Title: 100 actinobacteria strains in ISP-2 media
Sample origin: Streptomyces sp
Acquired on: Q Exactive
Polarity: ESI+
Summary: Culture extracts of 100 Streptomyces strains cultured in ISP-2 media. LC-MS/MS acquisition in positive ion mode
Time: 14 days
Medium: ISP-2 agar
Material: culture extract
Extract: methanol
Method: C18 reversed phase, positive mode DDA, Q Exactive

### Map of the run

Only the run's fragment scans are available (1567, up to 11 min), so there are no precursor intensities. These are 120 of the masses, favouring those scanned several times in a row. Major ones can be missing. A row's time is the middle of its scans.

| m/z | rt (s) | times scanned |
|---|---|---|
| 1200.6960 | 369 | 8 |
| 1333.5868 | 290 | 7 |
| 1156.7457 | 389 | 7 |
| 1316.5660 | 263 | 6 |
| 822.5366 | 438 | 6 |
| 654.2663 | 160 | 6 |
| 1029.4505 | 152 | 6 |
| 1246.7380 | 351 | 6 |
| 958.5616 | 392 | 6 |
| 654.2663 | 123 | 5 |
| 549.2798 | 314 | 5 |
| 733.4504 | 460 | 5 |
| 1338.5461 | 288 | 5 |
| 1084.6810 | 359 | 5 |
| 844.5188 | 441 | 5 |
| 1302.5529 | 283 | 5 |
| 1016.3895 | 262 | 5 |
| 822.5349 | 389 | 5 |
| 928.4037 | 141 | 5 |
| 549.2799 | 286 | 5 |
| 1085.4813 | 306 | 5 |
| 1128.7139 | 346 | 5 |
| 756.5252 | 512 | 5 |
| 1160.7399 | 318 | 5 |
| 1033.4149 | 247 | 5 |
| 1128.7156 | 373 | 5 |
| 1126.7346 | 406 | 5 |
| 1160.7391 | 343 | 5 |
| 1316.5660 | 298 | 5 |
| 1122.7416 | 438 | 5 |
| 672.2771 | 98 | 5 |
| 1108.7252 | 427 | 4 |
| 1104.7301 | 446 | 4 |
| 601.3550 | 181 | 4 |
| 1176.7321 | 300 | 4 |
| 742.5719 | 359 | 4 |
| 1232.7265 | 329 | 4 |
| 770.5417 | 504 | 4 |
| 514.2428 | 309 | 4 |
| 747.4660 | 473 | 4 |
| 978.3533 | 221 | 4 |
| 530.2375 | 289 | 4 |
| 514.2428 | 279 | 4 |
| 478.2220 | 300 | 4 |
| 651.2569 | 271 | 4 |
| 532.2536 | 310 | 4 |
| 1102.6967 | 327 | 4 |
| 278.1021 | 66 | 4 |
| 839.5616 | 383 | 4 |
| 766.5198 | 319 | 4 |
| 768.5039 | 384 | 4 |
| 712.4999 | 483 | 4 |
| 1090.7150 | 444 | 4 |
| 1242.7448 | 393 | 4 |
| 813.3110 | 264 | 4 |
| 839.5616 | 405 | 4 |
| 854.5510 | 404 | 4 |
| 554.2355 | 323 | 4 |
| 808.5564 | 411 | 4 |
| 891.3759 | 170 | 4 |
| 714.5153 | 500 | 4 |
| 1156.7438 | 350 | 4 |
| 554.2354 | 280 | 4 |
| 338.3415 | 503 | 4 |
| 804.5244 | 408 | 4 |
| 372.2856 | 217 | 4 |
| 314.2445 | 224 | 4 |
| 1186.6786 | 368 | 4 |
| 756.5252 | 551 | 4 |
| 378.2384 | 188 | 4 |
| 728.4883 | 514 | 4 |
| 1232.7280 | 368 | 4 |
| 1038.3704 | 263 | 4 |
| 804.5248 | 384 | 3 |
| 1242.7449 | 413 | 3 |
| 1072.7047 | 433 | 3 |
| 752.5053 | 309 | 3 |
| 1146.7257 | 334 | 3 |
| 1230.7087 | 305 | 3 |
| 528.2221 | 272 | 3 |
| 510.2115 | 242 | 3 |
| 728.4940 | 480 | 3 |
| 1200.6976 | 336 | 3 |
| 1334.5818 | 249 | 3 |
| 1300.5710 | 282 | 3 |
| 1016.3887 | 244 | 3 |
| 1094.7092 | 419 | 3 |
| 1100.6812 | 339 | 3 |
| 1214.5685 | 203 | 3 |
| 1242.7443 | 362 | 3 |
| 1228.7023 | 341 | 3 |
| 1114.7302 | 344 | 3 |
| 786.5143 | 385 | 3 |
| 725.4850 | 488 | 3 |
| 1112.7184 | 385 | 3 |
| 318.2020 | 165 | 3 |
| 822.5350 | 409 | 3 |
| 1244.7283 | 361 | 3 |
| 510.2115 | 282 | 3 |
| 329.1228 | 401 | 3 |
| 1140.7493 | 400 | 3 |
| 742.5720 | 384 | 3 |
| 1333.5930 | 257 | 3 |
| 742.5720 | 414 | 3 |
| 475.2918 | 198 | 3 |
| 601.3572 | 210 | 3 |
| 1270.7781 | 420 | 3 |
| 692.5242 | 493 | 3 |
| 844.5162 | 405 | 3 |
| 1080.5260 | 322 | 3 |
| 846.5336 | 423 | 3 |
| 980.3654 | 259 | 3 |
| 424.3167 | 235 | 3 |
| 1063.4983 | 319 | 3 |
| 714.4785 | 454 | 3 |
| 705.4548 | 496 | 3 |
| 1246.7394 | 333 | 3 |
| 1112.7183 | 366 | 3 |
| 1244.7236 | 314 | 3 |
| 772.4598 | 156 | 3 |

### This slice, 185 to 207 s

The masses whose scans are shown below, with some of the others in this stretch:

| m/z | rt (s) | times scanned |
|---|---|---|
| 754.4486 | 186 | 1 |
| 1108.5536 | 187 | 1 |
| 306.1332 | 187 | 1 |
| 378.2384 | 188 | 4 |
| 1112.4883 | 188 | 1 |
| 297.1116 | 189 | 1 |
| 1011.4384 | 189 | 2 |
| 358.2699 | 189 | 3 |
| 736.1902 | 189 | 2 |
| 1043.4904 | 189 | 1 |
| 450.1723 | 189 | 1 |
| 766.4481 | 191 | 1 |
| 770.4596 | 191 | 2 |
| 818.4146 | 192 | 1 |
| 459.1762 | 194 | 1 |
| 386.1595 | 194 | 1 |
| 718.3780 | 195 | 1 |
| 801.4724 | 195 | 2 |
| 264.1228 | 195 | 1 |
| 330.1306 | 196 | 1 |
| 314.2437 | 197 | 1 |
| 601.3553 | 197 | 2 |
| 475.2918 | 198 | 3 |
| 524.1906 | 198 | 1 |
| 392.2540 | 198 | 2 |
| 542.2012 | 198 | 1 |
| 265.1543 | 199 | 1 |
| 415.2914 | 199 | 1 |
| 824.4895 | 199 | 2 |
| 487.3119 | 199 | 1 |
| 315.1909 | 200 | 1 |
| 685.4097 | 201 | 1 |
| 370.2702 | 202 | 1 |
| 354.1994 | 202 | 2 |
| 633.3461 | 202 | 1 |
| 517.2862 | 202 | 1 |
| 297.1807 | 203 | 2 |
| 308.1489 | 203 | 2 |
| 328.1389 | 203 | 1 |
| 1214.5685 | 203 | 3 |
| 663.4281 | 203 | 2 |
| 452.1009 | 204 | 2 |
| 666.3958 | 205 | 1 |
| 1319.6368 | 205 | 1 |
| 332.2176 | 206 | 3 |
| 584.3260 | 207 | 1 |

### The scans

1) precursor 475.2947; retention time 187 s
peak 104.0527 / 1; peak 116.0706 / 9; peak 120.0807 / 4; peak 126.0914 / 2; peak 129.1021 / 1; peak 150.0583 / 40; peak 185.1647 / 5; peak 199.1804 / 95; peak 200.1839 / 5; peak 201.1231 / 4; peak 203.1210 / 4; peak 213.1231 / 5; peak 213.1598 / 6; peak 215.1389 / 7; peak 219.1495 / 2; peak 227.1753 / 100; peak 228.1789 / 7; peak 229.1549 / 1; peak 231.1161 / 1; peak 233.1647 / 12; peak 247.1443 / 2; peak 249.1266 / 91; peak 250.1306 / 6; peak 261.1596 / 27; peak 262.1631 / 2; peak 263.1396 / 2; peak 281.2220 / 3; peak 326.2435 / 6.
Candidate ion formulas, none certain: C22H43N4O5S+, score 0.37. Fragments with one fitting formula: 116.0706 C5H10NO2+.

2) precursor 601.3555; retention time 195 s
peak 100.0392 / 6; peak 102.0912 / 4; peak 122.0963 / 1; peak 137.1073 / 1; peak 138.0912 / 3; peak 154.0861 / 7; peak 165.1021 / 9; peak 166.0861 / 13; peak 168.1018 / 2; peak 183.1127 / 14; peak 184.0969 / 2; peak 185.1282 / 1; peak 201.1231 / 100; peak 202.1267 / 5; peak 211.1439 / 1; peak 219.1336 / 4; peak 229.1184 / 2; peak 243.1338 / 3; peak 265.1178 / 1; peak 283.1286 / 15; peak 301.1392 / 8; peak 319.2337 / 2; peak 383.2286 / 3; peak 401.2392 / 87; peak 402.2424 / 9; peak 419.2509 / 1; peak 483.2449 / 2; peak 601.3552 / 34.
Level 2: deferrioxamine E | C27H48N6O9 | [M+H]+ | O=C1CCC(=O)N(O)CCCCCNC(=O)CCC(=O)N(O)CCCCCNC(=O)CCC(=O)N(O)CCCCCN1 Isomers are not excluded.
Peak formulas, by exact mass:
- 100.0392 = C4H6NO2+
- 102.0912 = C5H12NO+
- 138.0912 = C8H12NO+
- 154.0861 = C8H12NO2+
- 165.1021 = C9H13N2O+
- 166.0861 = C9H12NO2+
- 168.1018 = C9H14NO2+
- 183.1127 = C9H15N2O2+
- 201.1231 = C9H17N2O3+
- 219.1336 = C9H19N2O4+
- 283.1286 = C13H19N2O5+
- 301.1392 = C13H21N2O6+
- 319.2337 = C14H31N4O4+
- 383.2286 = C18H31N4O5+
- 401.2392 = C18H33N4O6+
- 483.2449 = C22H35N4O8+
- 601.3552 = C27H49N6O9+ precursor

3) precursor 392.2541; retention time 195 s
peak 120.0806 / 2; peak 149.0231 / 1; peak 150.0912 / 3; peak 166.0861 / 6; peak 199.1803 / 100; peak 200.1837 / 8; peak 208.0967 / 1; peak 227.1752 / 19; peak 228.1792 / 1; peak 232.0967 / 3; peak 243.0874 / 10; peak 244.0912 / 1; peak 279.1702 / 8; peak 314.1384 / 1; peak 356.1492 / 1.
[M+H]+ of C21H33N3O4; a weak lead is Leu-Ile-Phe, CCC(C)C(NC(=O)C(N)CC(C)C)C(=O)NC(Cc1ccccc1)C(=O)O or something close to it.
Peak formulas, by exact mass:
- 166.0861 = C9H12NO2+
- 199.1803 = C11H23N2O+
- 227.1752 = C12H23N2O2+
- 279.1702 = C15H23N2O3+

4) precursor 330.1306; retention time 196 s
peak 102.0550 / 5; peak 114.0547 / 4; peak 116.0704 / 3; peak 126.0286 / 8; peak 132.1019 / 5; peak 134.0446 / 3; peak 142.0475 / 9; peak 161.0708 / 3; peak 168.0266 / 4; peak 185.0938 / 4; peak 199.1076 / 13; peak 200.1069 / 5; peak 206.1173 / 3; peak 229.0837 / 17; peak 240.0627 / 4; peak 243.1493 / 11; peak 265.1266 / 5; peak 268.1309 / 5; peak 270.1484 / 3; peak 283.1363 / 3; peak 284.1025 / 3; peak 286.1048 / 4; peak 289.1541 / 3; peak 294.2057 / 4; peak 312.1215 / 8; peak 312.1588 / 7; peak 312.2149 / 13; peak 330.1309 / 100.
C16H21NNaO5+; most likely C16H21NO5 as [M+Na]+. No structure assigned. Class: Carboxylic acids and derivatives. This scan alone may not settle the call.
Peak formulas, by exact mass:
- 102.0550 = C4H8NO2+
- 114.0547 = C5H8NO2+
- 116.0704 = C5H10NO2+
- 132.1019 = C6H14NO2+
- 134.0446 = C4H8NO4+
- 142.0475 = C4H9NNaO3+
- 168.0266 = C5H7NNaO4+
- 185.0938 = C11H14NaO+
- 200.1069 = C13H14NO+
- 206.1173 = C12H16NO2+
- 229.0837 = C12H14NaO3+
- 240.0627 = C12H11NNaO3+
- 268.1309 = C15H19NNaO2+
- 284.1025 = C15H17NaO4+•
- 286.1048 = C14H17NNaO4+
- 330.1309 = C16H21NNaO5+ precursor

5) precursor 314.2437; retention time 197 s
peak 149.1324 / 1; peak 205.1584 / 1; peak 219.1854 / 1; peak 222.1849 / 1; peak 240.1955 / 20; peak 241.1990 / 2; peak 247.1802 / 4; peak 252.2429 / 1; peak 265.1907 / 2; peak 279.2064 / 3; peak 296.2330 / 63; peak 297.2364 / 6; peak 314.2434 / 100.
Ion formula probably C16H32N3O3+.
Peak formulas, by exact mass:
- 240.1955 = C14H26NO2+
- 247.1802 = C15H23N2O+
- 279.2064 = C16H27N2O2+
- 296.2330 = C16H30N3O2+
- 314.2434 = C16H32N3O3+ precursor

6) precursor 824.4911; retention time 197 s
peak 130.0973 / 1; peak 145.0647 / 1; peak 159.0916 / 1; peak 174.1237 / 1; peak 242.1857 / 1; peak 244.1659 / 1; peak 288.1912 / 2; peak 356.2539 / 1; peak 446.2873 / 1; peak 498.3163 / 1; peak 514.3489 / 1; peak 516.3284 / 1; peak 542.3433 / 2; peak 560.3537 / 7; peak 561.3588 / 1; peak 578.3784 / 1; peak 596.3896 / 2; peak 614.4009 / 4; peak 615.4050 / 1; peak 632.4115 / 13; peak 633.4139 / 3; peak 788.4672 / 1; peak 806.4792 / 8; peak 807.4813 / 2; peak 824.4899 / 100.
Losses from the precursor: H2O to 806.4792. Fragments with one fitting formula: 174.1237 C7H16N3O2+, 159.0916 C10H11N2+, 130.0973 C5H12N3O+.

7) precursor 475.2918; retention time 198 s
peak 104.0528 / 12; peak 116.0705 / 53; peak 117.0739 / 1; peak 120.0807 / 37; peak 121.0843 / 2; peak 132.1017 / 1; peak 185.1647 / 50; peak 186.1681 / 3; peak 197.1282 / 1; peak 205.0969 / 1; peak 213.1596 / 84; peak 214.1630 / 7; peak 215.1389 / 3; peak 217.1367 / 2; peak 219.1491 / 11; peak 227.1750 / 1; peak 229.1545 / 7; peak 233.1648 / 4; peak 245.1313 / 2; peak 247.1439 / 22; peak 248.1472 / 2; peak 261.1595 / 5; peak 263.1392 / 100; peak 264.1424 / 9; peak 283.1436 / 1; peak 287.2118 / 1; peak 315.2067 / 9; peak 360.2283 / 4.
C25H39N4O5+; most likely C25H38N4O5 as [M+H]+. No structure assigned. Class: Polypeptides.
Peak formulas, by exact mass:
- 116.0705 = C5H10NO2+
- 120.0807 = C8H10N+
- 185.1647 = C10H21N2O+
- 213.1596 = C11H21N2O2+
- 219.1491 = C13H19N2O+
- 229.1545 = C11H21N2O3+
- 233.1648 = C14H21N2O+
- 247.1439 = C14H19N2O2+
- 261.1595 = C15H21N2O2+
- 263.1392 = C14H19N2O3+
- 315.2067 = C19H27N2O2+
- 360.2283 = C20H30N3O3+
Possible structures for C25H38N4O5 [M+H]+ (probability):
- CC(C)CC(N)C(=O)NC(C(=O)NC(Cc1ccccc1)C(=O)N1CCCC1C(=O)O)C(C)C (in silico) (0.06)
- CCC(C)C(N)C(=O)NC(C(=O)NC(Cc1ccccc1)C(=O)N1CCCC1C(=O)O)C(C)C (in silico) (0.04)
- something else (0.90)

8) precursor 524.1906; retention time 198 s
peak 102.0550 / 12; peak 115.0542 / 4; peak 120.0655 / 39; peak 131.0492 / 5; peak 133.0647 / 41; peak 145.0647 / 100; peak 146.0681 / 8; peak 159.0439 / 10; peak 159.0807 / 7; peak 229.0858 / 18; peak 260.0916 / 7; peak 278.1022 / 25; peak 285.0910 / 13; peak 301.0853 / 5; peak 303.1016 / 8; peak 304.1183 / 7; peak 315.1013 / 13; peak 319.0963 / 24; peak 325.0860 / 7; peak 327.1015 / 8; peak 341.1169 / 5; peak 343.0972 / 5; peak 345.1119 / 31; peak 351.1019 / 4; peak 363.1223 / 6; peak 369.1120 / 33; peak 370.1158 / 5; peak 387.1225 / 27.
Ion formula probably C27H27N5NaO5+. This ion alone may not settle the call.
Peak formulas, by exact mass:
- 102.0550 = C4H8NO2+
- 115.0542 = C9H7+
- 120.0655 = C4H10NO3+
- 131.0492 = C9H7O+
- 133.0647 = C9H9O+
- 145.0647 = C10H9O+
- 159.0439 = C10H7O2+
- 159.0807 = C11H11O+
- 229.0858 = C14H13O3+
- 260.0916 = C14H14NO4+
- 278.1022 = C14H16NO5+
- 285.0910 = C20H13O2+
- 301.0853 = C20H13O3+
- 303.1016 = C20H15O3+
- 315.1013 = C21H15O3+
- 319.0963 = C20H15O4+
- 325.0860 = C22H13O3+
- 327.1015 = C22H15O3+
- 341.1169 = C23H17O3+
- 343.0972 = C22H15O4+
- 351.1019 = C24H15O3+

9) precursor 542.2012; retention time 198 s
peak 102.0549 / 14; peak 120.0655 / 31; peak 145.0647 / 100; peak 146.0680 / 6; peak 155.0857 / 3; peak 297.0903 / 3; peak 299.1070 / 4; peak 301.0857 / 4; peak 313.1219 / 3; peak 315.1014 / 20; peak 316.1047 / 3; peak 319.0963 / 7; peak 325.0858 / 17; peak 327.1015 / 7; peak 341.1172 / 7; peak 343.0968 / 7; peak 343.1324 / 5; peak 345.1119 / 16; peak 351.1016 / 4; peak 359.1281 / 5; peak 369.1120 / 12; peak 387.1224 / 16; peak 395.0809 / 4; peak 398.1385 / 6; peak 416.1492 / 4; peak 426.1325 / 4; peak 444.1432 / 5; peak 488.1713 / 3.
Fragments with one fitting formula: 120.0655 C4H10NO3+, 102.0549 C4H8NO2+.

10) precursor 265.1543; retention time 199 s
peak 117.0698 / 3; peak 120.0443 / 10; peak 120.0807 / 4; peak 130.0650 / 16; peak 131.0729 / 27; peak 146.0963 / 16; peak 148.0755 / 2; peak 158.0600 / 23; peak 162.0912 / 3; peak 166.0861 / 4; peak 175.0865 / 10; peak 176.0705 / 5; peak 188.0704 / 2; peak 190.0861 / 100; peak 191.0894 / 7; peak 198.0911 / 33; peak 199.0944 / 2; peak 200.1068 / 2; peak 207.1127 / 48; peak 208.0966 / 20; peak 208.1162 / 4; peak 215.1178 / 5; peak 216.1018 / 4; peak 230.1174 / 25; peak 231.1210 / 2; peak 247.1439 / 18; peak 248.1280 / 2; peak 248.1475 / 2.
Ion formula probably C14H21N2O3+.
Peak formulas, by exact mass:
- 120.0443 = C7H6NO+
- 120.0807 = C8H10N+
- 130.0650 = C9H8N+
- 131.0729 = C9H9N+•
- 146.0963 = C10H12N+
- 175.0865 = C10H11N2O+
- 176.0705 = C10H10NO2+
- 190.0861 = C11H12NO2+
- 198.0911 = C13H12NO+
- 207.1127 = C11H15N2O2+
- 208.0966 = C11H14NO3+
- 215.1178 = C13H15N2O+
- 216.1018 = C13H14NO2+
- 230.1174 = C14H16NO2+
- 247.1439 = C14H19N2O2+

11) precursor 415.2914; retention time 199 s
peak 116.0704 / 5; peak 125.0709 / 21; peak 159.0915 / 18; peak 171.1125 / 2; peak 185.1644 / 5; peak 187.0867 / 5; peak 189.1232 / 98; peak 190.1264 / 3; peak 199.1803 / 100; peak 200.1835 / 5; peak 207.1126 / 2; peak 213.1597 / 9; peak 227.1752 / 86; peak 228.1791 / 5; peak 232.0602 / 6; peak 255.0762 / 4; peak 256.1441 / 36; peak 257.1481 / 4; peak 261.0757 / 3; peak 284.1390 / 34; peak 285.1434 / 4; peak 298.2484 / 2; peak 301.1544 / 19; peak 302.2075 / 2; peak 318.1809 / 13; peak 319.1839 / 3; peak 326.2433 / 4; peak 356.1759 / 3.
C20H39N4O5+; most likely C20H38N4O5 as [M+H]+. No structure assigned. Class: Polypeptides. This scan alone may not settle the call.
Peak formulas, by exact mass:
- 116.0704 = C5H10NO2+
- 125.0709 = C6H9N2O+
- 159.0915 = C10H11N2+
- 185.1644 = C10H21N2O+
- 187.0867 = C11H11N2O+
- 189.1232 = C8H17N2O3+
- 199.1803 = C11H23N2O+
- 213.1597 = C11H21N2O2+
- 227.1752 = C12H23N2O2+

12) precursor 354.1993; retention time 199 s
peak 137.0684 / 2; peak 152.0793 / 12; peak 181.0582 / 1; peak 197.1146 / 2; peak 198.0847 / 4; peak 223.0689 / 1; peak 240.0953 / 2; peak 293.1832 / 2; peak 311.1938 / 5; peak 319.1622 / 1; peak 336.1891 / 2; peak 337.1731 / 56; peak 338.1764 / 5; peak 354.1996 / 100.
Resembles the [M+Na]+ spectrum of 3-hydroxylauroyl citrulline (CCCCCCCCCC(O)CC(=O)NC(CCCNC(N)=O)C(=O)O, m/z 396.2469); the precursor differs by -C3H6. Ion C15H29N3NaO5+, neutral C15H29N3O5. Probably C3H6 fewer (shorter chain); the site is not known.
Peak formulas, by exact mass:
- 137.0684 = C5H10N2NaO+
- 152.0793 = C5H11N3NaO+
- 181.0582 = C6H10N2NaO3+
- 197.1146 = C9H18NaO3+
- 198.0847 = C6H13N3NaO3+
- 223.0689 = C8H12N2NaO4+
- 240.0953 = C8H15N3NaO4+
- 293.1832 = C14H26N2NaO3+
- 311.1938 = C14H28N2NaO4+
- 336.1891 = C15H27N3NaO4+
- 337.1731 = C15H26N2NaO5+
- 354.1996 = C15H29N3NaO5+ precursor

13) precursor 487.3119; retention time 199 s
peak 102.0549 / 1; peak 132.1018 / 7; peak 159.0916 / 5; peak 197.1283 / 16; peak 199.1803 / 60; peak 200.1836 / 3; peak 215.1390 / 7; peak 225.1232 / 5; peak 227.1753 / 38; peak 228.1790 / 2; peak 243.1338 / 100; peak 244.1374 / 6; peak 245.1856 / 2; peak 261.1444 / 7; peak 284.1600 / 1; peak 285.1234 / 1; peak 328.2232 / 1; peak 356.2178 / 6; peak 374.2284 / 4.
C23H43N4O7+; most likely C23H42N4O7 as [M+H]+. No structure assigned.
Peak formulas, by exact mass:
- 132.1018 = C6H14NO2+
- 159.0916 = C10H11N2+
- 197.1283 = C10H17N2O2+
- 199.1803 = C11H23N2O+
- 215.1390 = C10H19N2O3+
- 225.1232 = C11H17N2O3+
- 227.1753 = C12H23N2O2+
- 243.1338 = C11H19N2O4+
- 261.1444 = C11H21N2O5+
- 356.2178 = C17H30N3O5+

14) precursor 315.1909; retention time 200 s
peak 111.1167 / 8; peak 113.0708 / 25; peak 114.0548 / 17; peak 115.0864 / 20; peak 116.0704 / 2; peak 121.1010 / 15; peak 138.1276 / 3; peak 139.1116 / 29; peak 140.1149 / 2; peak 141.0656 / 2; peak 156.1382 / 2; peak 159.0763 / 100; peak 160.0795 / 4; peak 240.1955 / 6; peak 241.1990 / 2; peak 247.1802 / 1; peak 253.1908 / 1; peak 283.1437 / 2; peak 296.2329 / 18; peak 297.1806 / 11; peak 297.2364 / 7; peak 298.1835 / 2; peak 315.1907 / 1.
Ion formula probably C15H27N2O5+.
Peak formulas, by exact mass:
- 111.1167 = C8H15+
- 113.0708 = C5H9N2O+
- 114.0548 = C5H8NO2+
- 115.0864 = C5H11N2O+
- 121.1010 = C9H13+
- 139.1116 = C9H15O+
- 159.0763 = C6H11N2O3+
- 240.1955 = C14H26NO2+
- 297.1806 = C15H25N2O4+
- 315.1907 = C15H27N2O5+ precursor

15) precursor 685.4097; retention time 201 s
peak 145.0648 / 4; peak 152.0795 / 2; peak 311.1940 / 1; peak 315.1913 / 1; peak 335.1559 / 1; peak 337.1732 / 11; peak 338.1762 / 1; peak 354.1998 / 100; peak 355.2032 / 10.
Comes out with scan 12, and together they fit one molecule, C15H29N3O5, as [M+Na]+ there and [2M+Na]+ here. So this ion is probably C30H58N6NaO10+.
Peak formulas, by exact mass:
- 337.1732 = C15H26N2NaO5+
- 354.1998 = C15H29N3NaO5+

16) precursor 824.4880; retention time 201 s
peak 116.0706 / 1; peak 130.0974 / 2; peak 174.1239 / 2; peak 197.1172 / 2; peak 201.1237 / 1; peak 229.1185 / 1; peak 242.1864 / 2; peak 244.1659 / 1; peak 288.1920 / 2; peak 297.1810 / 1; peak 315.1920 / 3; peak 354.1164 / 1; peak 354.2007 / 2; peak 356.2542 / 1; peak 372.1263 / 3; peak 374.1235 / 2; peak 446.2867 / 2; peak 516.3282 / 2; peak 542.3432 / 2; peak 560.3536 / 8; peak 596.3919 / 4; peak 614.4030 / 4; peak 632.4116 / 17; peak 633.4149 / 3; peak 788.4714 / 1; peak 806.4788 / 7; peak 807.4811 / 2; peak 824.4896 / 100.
Losses from the precursor: H2O to 806.4788. Fragments with one fitting formula: 174.1239 C7H16N3O2+, 130.0974 C5H12N3O+, 116.0706 C5H10NO2+.

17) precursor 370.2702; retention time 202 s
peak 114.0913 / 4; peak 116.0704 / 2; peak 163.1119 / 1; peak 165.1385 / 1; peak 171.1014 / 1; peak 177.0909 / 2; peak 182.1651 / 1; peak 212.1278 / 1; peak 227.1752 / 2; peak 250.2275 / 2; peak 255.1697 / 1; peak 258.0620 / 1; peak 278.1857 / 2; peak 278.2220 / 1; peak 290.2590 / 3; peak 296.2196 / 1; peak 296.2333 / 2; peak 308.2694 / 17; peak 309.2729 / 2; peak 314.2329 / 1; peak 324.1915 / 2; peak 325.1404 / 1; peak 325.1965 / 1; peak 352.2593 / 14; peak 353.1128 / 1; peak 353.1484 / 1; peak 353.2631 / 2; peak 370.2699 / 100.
Ion formula probably C19H36N3O4+.
Peak formulas, by exact mass:
- 114.0913 = C6H12NO+
- 116.0704 = C5H10NO2+
- 163.1119 = C11H15O+
- 165.1385 = C10H17N2+
- 171.1014 = C9H15O3+
- 177.0909 = C11H13O2+
- 182.1651 = C10H20N3+
- 212.1278 = C11H18NO3+
- 227.1752 = C12H23N2O2+
- 250.2275 = C15H28N3+
- 255.1697 = C13H23N2O3+
- 278.2220 = C16H28N3O+
- 290.2590 = C18H32N3+
- 296.2333 = C16H30N3O2+
- 308.2694 = C18H34N3O+
- 314.2329 = C17H32NO4+
- 352.2593 = C19H34N3O3+
- 370.2699 = C19H36N3O4+ precursor

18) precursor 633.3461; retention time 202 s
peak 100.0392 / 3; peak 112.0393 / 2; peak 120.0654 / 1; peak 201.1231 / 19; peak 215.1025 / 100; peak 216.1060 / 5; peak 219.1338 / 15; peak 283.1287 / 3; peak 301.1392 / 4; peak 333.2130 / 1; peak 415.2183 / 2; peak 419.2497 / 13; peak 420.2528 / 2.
C27H49N6O11+; most likely C27H48N6O11 as [M+H]+. No structure assigned. Class: Fatty Acyls.
Peak formulas, by exact mass:
- 201.1231 = C9H17N2O3+
- 215.1025 = C9H15N2O4+
- 219.1338 = C9H19N2O4+
- 301.1392 = C13H21N2O6+
- 419.2497 = C18H35N4O7+
Possible structures for C27H48N6O11 [M+H]+ (probability):
- O=C(O)CCC(=O)NCCCCCN(O)C(=O)CCC(=O)NCCCCCN(O)C(=O)CCC(=O)NCCCCC[N+](=O)[O-] (in silico) (0.14)
- CC(=O)N(O)CCCNC(=O)CCC(=O)N(O)CCCCCNC(=O)CCC(=O)N(O)CCCCCNC(=O)CCC(=O)O (in silico) (0.03)
- something else (0.83)

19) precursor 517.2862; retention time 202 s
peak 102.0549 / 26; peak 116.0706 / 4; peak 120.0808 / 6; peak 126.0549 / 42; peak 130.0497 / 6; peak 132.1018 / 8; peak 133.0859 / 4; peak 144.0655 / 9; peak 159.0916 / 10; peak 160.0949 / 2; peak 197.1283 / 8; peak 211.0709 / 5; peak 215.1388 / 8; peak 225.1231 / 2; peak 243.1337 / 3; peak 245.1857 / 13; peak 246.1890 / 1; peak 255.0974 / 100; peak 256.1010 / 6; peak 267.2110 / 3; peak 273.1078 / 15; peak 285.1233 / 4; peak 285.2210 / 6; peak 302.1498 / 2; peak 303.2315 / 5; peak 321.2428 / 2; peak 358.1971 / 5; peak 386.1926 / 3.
Fragments with one fitting formula: 159.0916 C10H11N2+, 144.0655 C6H10NO3+, 132.1018 C6H14NO2+, 130.0497 C5H8NO3+, 126.0549 C6H8NO2+, 120.0808 C8H10N+, 102.0549 C4H8NO2+.

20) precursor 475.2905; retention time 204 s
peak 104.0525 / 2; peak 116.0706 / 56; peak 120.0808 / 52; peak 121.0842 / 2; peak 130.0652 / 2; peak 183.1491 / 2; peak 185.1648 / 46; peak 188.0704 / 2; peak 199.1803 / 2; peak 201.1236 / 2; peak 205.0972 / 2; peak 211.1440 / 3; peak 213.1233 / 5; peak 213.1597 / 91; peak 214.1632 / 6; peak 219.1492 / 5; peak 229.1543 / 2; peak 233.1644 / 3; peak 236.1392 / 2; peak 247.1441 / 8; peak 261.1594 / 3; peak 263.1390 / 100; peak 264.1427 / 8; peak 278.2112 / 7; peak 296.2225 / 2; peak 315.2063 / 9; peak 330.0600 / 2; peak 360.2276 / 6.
C25H39N4O5+; most likely C25H38N4O5 as [M+H]+. No structure assigned. Class: Polypeptides.
Peak formulas, by exact mass:
- 116.0706 = C5H10NO2+
- 120.0808 = C8H10N+
- 185.1648 = C10H21N2O+
- 213.1233 = C10H17N2O3+
- 213.1597 = C11H21N2O2+
- 219.1492 = C13H19N2O+
- 247.1441 = C14H19N2O2+
- 263.1390 = C14H19N2O3+
- 278.2112 = C17H28NO2+
- 315.2063 = C19H27N2O2+
- 360.2276 = C20H30N3O3+
Possible structures for C25H38N4O5 [M+H]+ (probability):
- CC(C)CC(N)C(=O)NC(C(=O)NC(Cc1ccccc1)C(=O)N1CCCC1C(=O)O)C(C)C (in silico) (0.06)
- CCC(C)C(N)C(=O)NC(C(=O)NC(Cc1ccccc1)C(=O)N1CCCC1C(=O)O)C(C)C (in silico) (0.04)
- something else (0.90)

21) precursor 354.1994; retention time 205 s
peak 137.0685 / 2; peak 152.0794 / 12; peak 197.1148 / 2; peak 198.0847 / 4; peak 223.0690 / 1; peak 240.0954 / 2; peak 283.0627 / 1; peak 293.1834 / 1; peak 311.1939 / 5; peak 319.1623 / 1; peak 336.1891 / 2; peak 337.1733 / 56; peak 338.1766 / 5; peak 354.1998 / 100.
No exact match. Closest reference: 3-hydroxylauroyl citrulline, CCCCCCCCCC(O)CC(=O)NC(CCCNC(N)=O)C(=O)O ([M+Na]+ 396.2469), shifted by -42.0470 (-C3H6). Ion C15H29N3NaO5+, neutral C15H29N3O5. Likely change: C3H6 fewer (shorter chain). Treat the relationship as a lead only.
Peak formulas, by exact mass:
- 137.0685 = C5H10N2NaO+
- 152.0794 = C5H11N3NaO+
- 197.1148 = C9H18NaO3+
- 198.0847 = C6H13N3NaO3+
- 223.0690 = C8H12N2NaO4+
- 240.0954 = C8H15N3NaO4+
- 293.1834 = C14H26N2NaO3+
- 311.1939 = C14H28N2NaO4+
- 336.1891 = C15H27N3NaO4+
- 337.1733 = C15H26N2NaO5+
- 354.1998 = C15H29N3NaO5+ precursor

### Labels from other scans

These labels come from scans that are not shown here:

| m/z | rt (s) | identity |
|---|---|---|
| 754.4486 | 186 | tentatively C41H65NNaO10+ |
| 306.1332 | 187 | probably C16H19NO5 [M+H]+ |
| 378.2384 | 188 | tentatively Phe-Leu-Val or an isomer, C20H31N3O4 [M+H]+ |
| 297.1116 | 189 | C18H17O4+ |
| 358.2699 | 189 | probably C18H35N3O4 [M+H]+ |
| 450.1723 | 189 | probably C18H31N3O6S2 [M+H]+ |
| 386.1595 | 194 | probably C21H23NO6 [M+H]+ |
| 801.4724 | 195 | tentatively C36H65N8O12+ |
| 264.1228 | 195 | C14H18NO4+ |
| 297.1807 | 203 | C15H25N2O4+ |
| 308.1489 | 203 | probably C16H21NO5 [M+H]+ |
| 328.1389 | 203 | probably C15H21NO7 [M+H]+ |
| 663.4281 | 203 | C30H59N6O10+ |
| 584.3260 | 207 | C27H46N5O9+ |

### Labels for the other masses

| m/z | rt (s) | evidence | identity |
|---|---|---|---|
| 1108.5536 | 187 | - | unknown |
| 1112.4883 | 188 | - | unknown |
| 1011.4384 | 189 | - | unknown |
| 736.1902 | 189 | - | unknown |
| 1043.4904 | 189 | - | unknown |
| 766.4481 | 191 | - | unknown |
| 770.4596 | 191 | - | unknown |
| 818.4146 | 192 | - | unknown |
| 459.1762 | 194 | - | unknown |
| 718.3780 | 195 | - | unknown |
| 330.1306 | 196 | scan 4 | probably C16H21NO5 [M+Na]+ |
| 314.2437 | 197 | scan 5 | tentatively C16H32N3O3+ |
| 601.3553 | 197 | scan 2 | putatively deferrioxamine E, C27H48N6O9 [M+H]+ |
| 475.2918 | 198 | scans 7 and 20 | probably C25H38N4O5 [M+H]+ |
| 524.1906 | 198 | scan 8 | tentatively C27H27N5NaO5+ |
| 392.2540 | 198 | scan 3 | tentatively Leu-Ile-Phe or an isomer, C21H33N3O4 [M+H]+ |
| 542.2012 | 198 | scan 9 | unknown |
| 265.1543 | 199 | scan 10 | tentatively C14H21N2O3+ |
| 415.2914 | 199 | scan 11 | probably C20H38N4O5 [M+H]+ |
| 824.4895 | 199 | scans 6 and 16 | unknown |
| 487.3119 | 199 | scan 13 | probably C23H42N4O7 [M+H]+ |
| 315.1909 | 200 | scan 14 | tentatively C15H27N2O5+ |
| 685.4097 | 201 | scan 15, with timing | probably [2M+Na]+ of the molecule that gives 354.1994 (C15H29N3O5) |
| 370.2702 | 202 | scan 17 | tentatively C19H36N3O4+ |
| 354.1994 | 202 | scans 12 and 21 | probably C15H29N3O5 [M+Na]+ |
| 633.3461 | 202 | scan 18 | probably C27H48N6O11 [M+H]+ |
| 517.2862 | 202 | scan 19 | unknown |
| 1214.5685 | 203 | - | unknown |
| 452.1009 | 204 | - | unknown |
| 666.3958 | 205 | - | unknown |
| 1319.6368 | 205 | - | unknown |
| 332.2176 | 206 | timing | probably [M+H]+ of the molecule that gives 354.1994 (C15H29N3O5) |

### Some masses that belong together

- At 202 s, 3 masses probably come from one molecule, C15H29N3O5: 354.1994 [M+Na]+, 332.2176 [M+H]+ and 685.4097 [2M+Na]+.